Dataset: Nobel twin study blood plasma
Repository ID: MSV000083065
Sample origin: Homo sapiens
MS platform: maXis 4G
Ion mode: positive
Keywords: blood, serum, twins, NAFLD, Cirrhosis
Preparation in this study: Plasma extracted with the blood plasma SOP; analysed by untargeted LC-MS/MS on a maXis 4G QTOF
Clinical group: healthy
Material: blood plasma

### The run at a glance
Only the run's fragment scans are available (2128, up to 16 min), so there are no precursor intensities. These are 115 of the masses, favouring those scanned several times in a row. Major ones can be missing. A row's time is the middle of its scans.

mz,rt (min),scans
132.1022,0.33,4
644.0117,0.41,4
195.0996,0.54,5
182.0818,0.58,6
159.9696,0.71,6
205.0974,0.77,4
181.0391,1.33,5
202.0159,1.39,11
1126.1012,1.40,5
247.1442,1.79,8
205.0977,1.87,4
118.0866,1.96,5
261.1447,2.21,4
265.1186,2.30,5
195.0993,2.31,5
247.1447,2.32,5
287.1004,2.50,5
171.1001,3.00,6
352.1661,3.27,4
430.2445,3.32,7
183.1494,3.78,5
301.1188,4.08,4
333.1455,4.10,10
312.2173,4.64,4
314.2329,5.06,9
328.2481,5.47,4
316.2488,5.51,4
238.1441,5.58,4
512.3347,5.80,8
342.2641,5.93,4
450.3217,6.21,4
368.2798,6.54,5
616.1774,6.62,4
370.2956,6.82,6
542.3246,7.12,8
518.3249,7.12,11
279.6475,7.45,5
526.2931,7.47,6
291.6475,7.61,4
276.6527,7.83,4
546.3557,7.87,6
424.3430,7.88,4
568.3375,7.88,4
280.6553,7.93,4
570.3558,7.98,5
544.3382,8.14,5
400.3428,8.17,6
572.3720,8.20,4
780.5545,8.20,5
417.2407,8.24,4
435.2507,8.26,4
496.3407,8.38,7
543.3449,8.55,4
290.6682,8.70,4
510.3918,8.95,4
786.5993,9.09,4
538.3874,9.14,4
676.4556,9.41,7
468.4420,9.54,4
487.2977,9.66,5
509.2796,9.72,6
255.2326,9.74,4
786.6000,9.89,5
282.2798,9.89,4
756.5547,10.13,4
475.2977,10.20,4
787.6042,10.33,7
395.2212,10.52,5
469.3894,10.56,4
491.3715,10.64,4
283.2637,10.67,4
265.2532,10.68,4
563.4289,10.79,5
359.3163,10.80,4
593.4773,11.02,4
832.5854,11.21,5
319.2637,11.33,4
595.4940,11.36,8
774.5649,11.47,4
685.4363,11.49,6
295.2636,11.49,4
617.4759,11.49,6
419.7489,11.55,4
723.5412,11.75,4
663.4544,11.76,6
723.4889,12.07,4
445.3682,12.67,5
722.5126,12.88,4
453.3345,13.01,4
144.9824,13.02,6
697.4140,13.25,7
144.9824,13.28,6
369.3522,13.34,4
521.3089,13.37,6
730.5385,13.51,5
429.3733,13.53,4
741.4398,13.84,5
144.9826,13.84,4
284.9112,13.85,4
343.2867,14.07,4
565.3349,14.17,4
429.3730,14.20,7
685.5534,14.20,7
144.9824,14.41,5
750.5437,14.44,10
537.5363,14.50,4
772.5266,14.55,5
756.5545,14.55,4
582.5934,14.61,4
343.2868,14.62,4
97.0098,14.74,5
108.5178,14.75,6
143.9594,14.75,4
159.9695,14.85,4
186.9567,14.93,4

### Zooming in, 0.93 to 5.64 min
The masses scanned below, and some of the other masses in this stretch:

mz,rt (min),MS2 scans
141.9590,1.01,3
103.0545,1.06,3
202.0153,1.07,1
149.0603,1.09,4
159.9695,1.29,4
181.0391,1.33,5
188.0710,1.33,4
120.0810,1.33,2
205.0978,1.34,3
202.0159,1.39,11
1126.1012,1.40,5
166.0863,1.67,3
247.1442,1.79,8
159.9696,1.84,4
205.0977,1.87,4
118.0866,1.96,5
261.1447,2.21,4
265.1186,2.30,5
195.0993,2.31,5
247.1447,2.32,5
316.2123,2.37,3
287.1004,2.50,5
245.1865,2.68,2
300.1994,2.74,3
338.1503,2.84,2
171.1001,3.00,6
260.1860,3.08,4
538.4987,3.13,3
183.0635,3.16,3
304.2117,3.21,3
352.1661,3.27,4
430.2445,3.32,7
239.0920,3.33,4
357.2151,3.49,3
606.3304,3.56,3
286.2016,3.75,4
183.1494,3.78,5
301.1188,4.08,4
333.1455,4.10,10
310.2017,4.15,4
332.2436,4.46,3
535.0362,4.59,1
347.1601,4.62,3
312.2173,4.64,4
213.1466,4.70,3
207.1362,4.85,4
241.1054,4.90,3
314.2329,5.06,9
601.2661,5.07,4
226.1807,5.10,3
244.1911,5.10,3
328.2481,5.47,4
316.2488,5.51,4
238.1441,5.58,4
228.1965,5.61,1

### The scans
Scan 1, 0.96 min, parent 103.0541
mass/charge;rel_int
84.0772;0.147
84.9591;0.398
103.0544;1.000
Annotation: Ion formula probably C8H7+. May be an in-source fragment.

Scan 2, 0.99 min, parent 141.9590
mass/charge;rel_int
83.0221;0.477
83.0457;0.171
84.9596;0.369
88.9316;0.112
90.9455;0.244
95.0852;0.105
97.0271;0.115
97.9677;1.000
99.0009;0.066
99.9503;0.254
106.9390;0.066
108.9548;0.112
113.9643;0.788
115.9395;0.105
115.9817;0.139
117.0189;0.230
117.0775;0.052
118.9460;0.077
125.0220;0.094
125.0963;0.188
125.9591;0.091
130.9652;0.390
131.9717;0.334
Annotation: Likely inorganic or metal-containing ion.

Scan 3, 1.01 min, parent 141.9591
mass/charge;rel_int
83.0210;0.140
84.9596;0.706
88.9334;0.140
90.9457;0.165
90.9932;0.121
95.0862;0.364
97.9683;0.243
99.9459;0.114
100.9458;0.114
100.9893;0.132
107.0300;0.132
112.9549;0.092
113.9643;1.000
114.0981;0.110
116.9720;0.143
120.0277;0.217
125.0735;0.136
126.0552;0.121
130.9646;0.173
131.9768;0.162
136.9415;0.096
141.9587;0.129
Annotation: Likely inorganic or metal-containing ion.

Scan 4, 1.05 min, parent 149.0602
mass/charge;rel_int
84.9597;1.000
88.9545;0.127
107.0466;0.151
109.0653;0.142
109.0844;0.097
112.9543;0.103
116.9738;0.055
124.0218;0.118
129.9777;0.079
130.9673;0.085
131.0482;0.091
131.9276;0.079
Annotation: Composition C9H9O2+; not identified further. Much of the strong signal is not assigned to this ion.

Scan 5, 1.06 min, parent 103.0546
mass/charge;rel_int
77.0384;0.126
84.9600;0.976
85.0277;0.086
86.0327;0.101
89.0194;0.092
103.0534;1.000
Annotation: Ion formula probably C8H7+. A better scan would help confirm this.

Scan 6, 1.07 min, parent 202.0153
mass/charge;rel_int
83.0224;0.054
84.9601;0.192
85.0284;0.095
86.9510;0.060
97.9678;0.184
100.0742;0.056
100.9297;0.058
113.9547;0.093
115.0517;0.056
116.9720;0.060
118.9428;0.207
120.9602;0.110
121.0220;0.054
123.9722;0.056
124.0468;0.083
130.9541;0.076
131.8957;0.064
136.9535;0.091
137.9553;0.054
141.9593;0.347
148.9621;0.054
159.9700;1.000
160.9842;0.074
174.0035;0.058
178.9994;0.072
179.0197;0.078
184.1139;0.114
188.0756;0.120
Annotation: Likely inorganic or metal-containing ion.

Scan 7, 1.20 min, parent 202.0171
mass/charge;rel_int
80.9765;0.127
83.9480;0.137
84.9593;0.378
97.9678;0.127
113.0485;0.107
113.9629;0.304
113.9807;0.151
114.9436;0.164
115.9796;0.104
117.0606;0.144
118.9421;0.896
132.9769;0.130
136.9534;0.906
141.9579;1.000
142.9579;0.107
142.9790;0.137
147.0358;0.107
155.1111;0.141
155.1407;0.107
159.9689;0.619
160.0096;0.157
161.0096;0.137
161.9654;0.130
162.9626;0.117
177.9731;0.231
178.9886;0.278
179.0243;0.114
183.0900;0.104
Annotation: Likely inorganic or metal-containing ion.

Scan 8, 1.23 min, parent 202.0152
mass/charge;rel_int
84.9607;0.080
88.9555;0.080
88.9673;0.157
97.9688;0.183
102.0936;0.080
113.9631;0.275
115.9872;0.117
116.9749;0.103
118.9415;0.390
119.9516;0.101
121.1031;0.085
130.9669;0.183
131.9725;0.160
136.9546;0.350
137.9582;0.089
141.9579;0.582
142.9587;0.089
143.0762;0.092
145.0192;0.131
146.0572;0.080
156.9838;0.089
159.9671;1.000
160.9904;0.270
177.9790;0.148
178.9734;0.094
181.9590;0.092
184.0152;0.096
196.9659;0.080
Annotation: Likely inorganic or metal-containing ion.

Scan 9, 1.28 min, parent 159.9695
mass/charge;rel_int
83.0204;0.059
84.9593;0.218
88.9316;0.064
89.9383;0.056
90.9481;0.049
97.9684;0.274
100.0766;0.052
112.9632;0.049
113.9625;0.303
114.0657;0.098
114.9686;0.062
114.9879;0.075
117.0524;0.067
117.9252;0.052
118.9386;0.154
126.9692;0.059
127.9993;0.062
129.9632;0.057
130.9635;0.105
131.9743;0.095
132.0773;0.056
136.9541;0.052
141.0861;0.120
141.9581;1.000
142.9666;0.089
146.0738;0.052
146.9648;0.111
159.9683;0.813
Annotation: Likely inorganic or metal-containing ion.

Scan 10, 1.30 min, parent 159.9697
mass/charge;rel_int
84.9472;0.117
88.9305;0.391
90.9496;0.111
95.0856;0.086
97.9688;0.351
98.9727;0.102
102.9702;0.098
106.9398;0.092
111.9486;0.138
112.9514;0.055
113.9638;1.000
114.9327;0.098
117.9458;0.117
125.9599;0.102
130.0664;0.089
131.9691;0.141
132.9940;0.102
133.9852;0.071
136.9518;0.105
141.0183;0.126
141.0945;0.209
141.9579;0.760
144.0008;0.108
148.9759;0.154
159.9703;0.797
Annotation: Likely inorganic or metal-containing ion.

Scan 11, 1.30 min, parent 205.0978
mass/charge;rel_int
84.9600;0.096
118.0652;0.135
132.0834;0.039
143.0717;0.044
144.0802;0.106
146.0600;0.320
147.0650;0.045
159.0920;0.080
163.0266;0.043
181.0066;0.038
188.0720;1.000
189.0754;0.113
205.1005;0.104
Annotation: [M+H]+ of C11H12N2O2, probably Tryptophan, NC(Cc1c[nH]c2ccccc12)C(=O)O. A better scan would help confirm this.
Peak assignments:
188.0720 C11H10NO2+ loss of NH3
159.0920 C10H11N2+ tryptophan immonium
146.0600 C9H8NO+ loss of C2H5NO
144.0802 C10H10N+ loss of CH3NO2
118.0652 C8H8N+ loss of C3H5NO2
Chance of each structure for C11H12N2O2 [M+H]+:
Tryptophan, NC(Cc1c[nH]c2ccccc12)C(=O)O 87%
other 13%

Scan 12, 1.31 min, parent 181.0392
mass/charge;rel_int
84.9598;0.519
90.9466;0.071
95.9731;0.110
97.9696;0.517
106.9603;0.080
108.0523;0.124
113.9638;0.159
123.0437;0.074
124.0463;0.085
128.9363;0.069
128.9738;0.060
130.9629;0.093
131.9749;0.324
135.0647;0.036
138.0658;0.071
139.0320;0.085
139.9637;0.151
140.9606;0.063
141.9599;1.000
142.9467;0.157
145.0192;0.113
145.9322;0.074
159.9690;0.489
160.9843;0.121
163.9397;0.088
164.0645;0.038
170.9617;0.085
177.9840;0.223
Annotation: Likely inorganic or metal-containing ion.

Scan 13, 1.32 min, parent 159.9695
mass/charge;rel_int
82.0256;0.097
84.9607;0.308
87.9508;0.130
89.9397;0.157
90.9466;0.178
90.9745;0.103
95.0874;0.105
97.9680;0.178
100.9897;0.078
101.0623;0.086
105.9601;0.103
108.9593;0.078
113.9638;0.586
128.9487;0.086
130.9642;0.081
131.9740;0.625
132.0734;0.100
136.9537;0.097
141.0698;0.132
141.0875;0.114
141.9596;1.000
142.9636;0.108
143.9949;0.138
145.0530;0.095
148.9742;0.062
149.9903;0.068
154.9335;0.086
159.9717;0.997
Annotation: Likely inorganic or metal-containing ion.

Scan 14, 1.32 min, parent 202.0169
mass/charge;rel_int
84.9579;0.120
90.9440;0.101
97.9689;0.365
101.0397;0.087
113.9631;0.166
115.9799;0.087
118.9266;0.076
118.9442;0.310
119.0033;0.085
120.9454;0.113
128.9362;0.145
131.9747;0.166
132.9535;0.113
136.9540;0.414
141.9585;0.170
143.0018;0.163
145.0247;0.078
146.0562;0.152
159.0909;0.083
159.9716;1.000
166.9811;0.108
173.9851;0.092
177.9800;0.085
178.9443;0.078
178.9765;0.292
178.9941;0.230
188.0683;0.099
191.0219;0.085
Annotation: Likely inorganic or metal-containing ion.

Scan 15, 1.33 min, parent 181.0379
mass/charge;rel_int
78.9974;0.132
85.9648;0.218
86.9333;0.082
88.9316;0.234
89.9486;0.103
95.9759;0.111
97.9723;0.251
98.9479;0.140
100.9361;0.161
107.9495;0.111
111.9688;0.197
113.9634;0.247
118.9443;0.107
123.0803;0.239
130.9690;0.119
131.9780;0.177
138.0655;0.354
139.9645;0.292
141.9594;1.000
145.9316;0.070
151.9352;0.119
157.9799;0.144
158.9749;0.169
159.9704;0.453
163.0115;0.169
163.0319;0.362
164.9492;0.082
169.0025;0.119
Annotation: Likely inorganic or metal-containing ion.

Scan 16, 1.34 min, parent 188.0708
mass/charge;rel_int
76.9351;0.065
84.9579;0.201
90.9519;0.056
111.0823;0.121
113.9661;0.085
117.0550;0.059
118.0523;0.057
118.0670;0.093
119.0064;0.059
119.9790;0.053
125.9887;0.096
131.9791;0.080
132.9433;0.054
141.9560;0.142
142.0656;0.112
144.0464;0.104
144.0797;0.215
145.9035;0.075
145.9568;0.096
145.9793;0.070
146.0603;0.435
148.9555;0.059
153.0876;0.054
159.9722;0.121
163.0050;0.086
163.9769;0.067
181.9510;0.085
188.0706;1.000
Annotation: Elutes with scan 11, and the two masses fit one molecule, C11H12N2O2, as [M+H]+ there and [M+H-NH3]+ here. The ion is then C11H10NO2+.

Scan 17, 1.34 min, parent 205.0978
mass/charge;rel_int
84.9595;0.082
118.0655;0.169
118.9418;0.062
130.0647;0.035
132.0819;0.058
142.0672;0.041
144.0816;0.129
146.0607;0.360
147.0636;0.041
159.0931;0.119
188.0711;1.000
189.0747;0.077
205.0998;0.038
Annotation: [M+H]+ of C11H12N2O2, probably Tryptophan, NC(Cc1c[nH]c2ccccc12)C(=O)O. A better scan would help confirm this.
Peak assignments:
205.0998 C11H13N2O2+ precursor
188.0711 C11H10NO2+ loss of NH3
146.0607 C9H8NO+ loss of C2H5NO
144.0816 C10H10N+ loss of CH3NO2
132.0819 C9H10N+ loss of C2H3NO2
118.0655 C8H8N+ loss of C3H5NO2
Chance of each structure for C11H12N2O2 [M+H]+:
Tryptophan, NC(Cc1c[nH]c2ccccc12)C(=O)O 87%
other 13%

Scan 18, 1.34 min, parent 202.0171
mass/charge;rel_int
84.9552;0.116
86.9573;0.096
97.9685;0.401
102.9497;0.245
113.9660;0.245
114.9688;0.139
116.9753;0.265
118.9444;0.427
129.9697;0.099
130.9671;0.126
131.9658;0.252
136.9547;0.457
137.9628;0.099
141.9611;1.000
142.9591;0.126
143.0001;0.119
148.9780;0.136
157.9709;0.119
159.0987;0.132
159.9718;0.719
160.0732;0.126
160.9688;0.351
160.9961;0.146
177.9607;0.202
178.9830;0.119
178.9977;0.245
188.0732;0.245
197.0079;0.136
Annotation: Likely inorganic or metal-containing ion.

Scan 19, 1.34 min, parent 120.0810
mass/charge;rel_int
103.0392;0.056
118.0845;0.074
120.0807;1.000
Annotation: Ion formula probably C8H10N+. A better scan would help confirm this.

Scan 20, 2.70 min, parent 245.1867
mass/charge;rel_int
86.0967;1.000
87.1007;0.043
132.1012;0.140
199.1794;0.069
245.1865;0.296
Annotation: Neutral formula C12H24N2O3 ([M+H]+); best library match Leucylleucine, SMILES CC(C)CC(N)C(=O)NC(CC(C)C)C(=O)O. Could also be H-Leu-Ile-OH (CCC(C)C(NC(=O)C(N)CC(C)C)C(=O)O).
Peak assignments:
245.1865 C12H25N2O3+ precursor
132.1012 C6H14NO2+
86.0967 C5H12N+

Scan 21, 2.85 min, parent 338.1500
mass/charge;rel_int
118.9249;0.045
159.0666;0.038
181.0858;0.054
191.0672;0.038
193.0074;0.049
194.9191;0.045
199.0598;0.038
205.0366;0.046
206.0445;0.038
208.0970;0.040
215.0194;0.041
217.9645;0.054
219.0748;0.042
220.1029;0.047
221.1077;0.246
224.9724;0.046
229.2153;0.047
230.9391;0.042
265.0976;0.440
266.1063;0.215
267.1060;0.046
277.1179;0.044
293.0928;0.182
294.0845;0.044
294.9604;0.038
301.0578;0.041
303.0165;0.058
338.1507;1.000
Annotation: Likely Zolpidem carboxylic acid, Cc1ccc2nc(-c3ccc(C(=O)O)cc3)c(CC(=O)N(C)C)n2c1 or a close isomer (C19H19N3O3, [M+H]+).
Peak assignments:
338.1507 C19H20N3O3+ precursor
293.0928 C17H13N2O3+ loss of C2H7N
266.1063 C16H14N2O2+•
265.0976 C16H13N2O2+ loss of C3H7NO
221.1077 C15H13N2+
208.0970 C11H14NO3+
181.0858 C10H13O3+
Chance of each structure for C19H19N3O3 [M+H]+:
Zolpidem carboxylic acid, Cc1ccc2nc(-c3ccc(C(=O)O)cc3)c(CC(=O)N(C)C)n2c1 33%
Cc1ccc(-c2nc3ccc(C(=O)O)cn3c2CC(=O)N(C)C)cc1 18%
Cc1ccc(-c2nc3cc(C(=O)O)ccn3c2CC(=O)N(C)C)cc1 (in silico) 4%
other 45%

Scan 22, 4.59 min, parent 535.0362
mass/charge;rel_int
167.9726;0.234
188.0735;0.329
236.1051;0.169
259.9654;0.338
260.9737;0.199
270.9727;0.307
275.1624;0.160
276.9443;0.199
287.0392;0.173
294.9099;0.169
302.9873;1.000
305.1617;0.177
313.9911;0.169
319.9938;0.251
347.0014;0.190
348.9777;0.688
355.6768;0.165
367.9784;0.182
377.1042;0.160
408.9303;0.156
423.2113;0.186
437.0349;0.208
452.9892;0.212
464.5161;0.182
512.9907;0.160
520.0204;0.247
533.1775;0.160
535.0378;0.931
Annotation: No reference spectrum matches. Formula candidates: C14H21N2O16P2+ 0.18.

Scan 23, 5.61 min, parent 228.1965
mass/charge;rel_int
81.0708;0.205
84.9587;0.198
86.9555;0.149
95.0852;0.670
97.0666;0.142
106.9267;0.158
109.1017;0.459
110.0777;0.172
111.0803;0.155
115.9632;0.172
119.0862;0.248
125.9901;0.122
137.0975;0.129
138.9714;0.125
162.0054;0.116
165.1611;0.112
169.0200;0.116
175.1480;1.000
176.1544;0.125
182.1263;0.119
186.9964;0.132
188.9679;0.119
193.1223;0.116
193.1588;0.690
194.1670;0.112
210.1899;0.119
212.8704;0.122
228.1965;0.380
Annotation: Composition C13H26NO2+; not identified further.
Peak assignments:
228.1965 C13H26NO2+ precursor
193.1588 C13H21O+ loss of H2O + NH3
175.1480 C13H19+ loss of 2 H2O + NH3
119.0862 C9H11+
111.0803 C7H11O+
109.1017 C8H13+
95.0852 C7H11+
81.0708 C6H9+

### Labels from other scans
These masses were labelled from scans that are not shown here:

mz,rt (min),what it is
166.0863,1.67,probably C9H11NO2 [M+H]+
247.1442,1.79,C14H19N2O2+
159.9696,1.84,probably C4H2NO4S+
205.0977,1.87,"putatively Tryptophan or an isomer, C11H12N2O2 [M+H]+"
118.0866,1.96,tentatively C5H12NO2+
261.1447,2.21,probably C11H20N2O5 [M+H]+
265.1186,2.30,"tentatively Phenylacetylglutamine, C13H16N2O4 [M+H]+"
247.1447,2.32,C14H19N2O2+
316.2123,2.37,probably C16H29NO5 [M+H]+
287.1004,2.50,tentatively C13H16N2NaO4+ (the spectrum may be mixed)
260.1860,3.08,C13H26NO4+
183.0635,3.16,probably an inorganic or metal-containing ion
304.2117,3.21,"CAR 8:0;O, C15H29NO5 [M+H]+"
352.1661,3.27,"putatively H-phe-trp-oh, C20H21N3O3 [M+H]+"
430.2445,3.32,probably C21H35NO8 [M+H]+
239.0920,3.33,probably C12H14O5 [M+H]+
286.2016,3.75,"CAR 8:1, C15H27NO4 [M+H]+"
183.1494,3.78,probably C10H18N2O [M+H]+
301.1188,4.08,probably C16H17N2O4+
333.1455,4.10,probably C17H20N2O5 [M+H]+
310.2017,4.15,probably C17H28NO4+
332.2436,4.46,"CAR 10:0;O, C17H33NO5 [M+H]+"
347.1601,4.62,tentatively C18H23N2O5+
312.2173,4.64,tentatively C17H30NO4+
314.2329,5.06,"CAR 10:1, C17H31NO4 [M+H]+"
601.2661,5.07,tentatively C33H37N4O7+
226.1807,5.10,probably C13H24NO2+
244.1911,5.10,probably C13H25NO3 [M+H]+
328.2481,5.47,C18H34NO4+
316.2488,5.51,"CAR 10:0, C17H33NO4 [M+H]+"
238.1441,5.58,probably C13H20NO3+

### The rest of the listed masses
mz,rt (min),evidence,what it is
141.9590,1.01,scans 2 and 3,probably an inorganic or metal-containing ion
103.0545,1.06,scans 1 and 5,tentatively C8H7+
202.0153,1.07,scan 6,probably an inorganic or metal-containing ion
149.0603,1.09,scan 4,probably C9H9O2+ (the spectrum may be mixed)
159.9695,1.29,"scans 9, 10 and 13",probably an inorganic or metal-containing ion
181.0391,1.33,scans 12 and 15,probably an inorganic or metal-containing ion
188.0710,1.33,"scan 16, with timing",probably [M+H-NH3]+ of the molecule that gives 205.0978 (likely Tryptophan)
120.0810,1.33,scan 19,tentatively C8H10N+
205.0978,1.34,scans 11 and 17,"likely Tryptophan, C11H12N2O2 [M+H]+"
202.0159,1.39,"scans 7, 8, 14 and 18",probably an inorganic or metal-containing ion
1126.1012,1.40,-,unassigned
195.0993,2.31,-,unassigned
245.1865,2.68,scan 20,"putatively Leucylleucine or an isomer, C12H24N2O3 [M+H]+"
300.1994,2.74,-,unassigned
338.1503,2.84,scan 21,"likely Zolpidem carboxylic acid or an isomer, C19H19N3O3 [M+H]+"
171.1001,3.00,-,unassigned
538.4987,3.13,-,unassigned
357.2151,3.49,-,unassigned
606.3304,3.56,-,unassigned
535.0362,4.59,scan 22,unassigned
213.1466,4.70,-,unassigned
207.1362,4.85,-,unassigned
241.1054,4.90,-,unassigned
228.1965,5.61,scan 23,C13H26NO2+

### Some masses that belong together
- At 1.34 min, 2 masses probably come from one molecule, likely Tryptophan (C11H12N2O2): 205.0978 [M+H]+ and 188.0710 [M+H-NH3]+.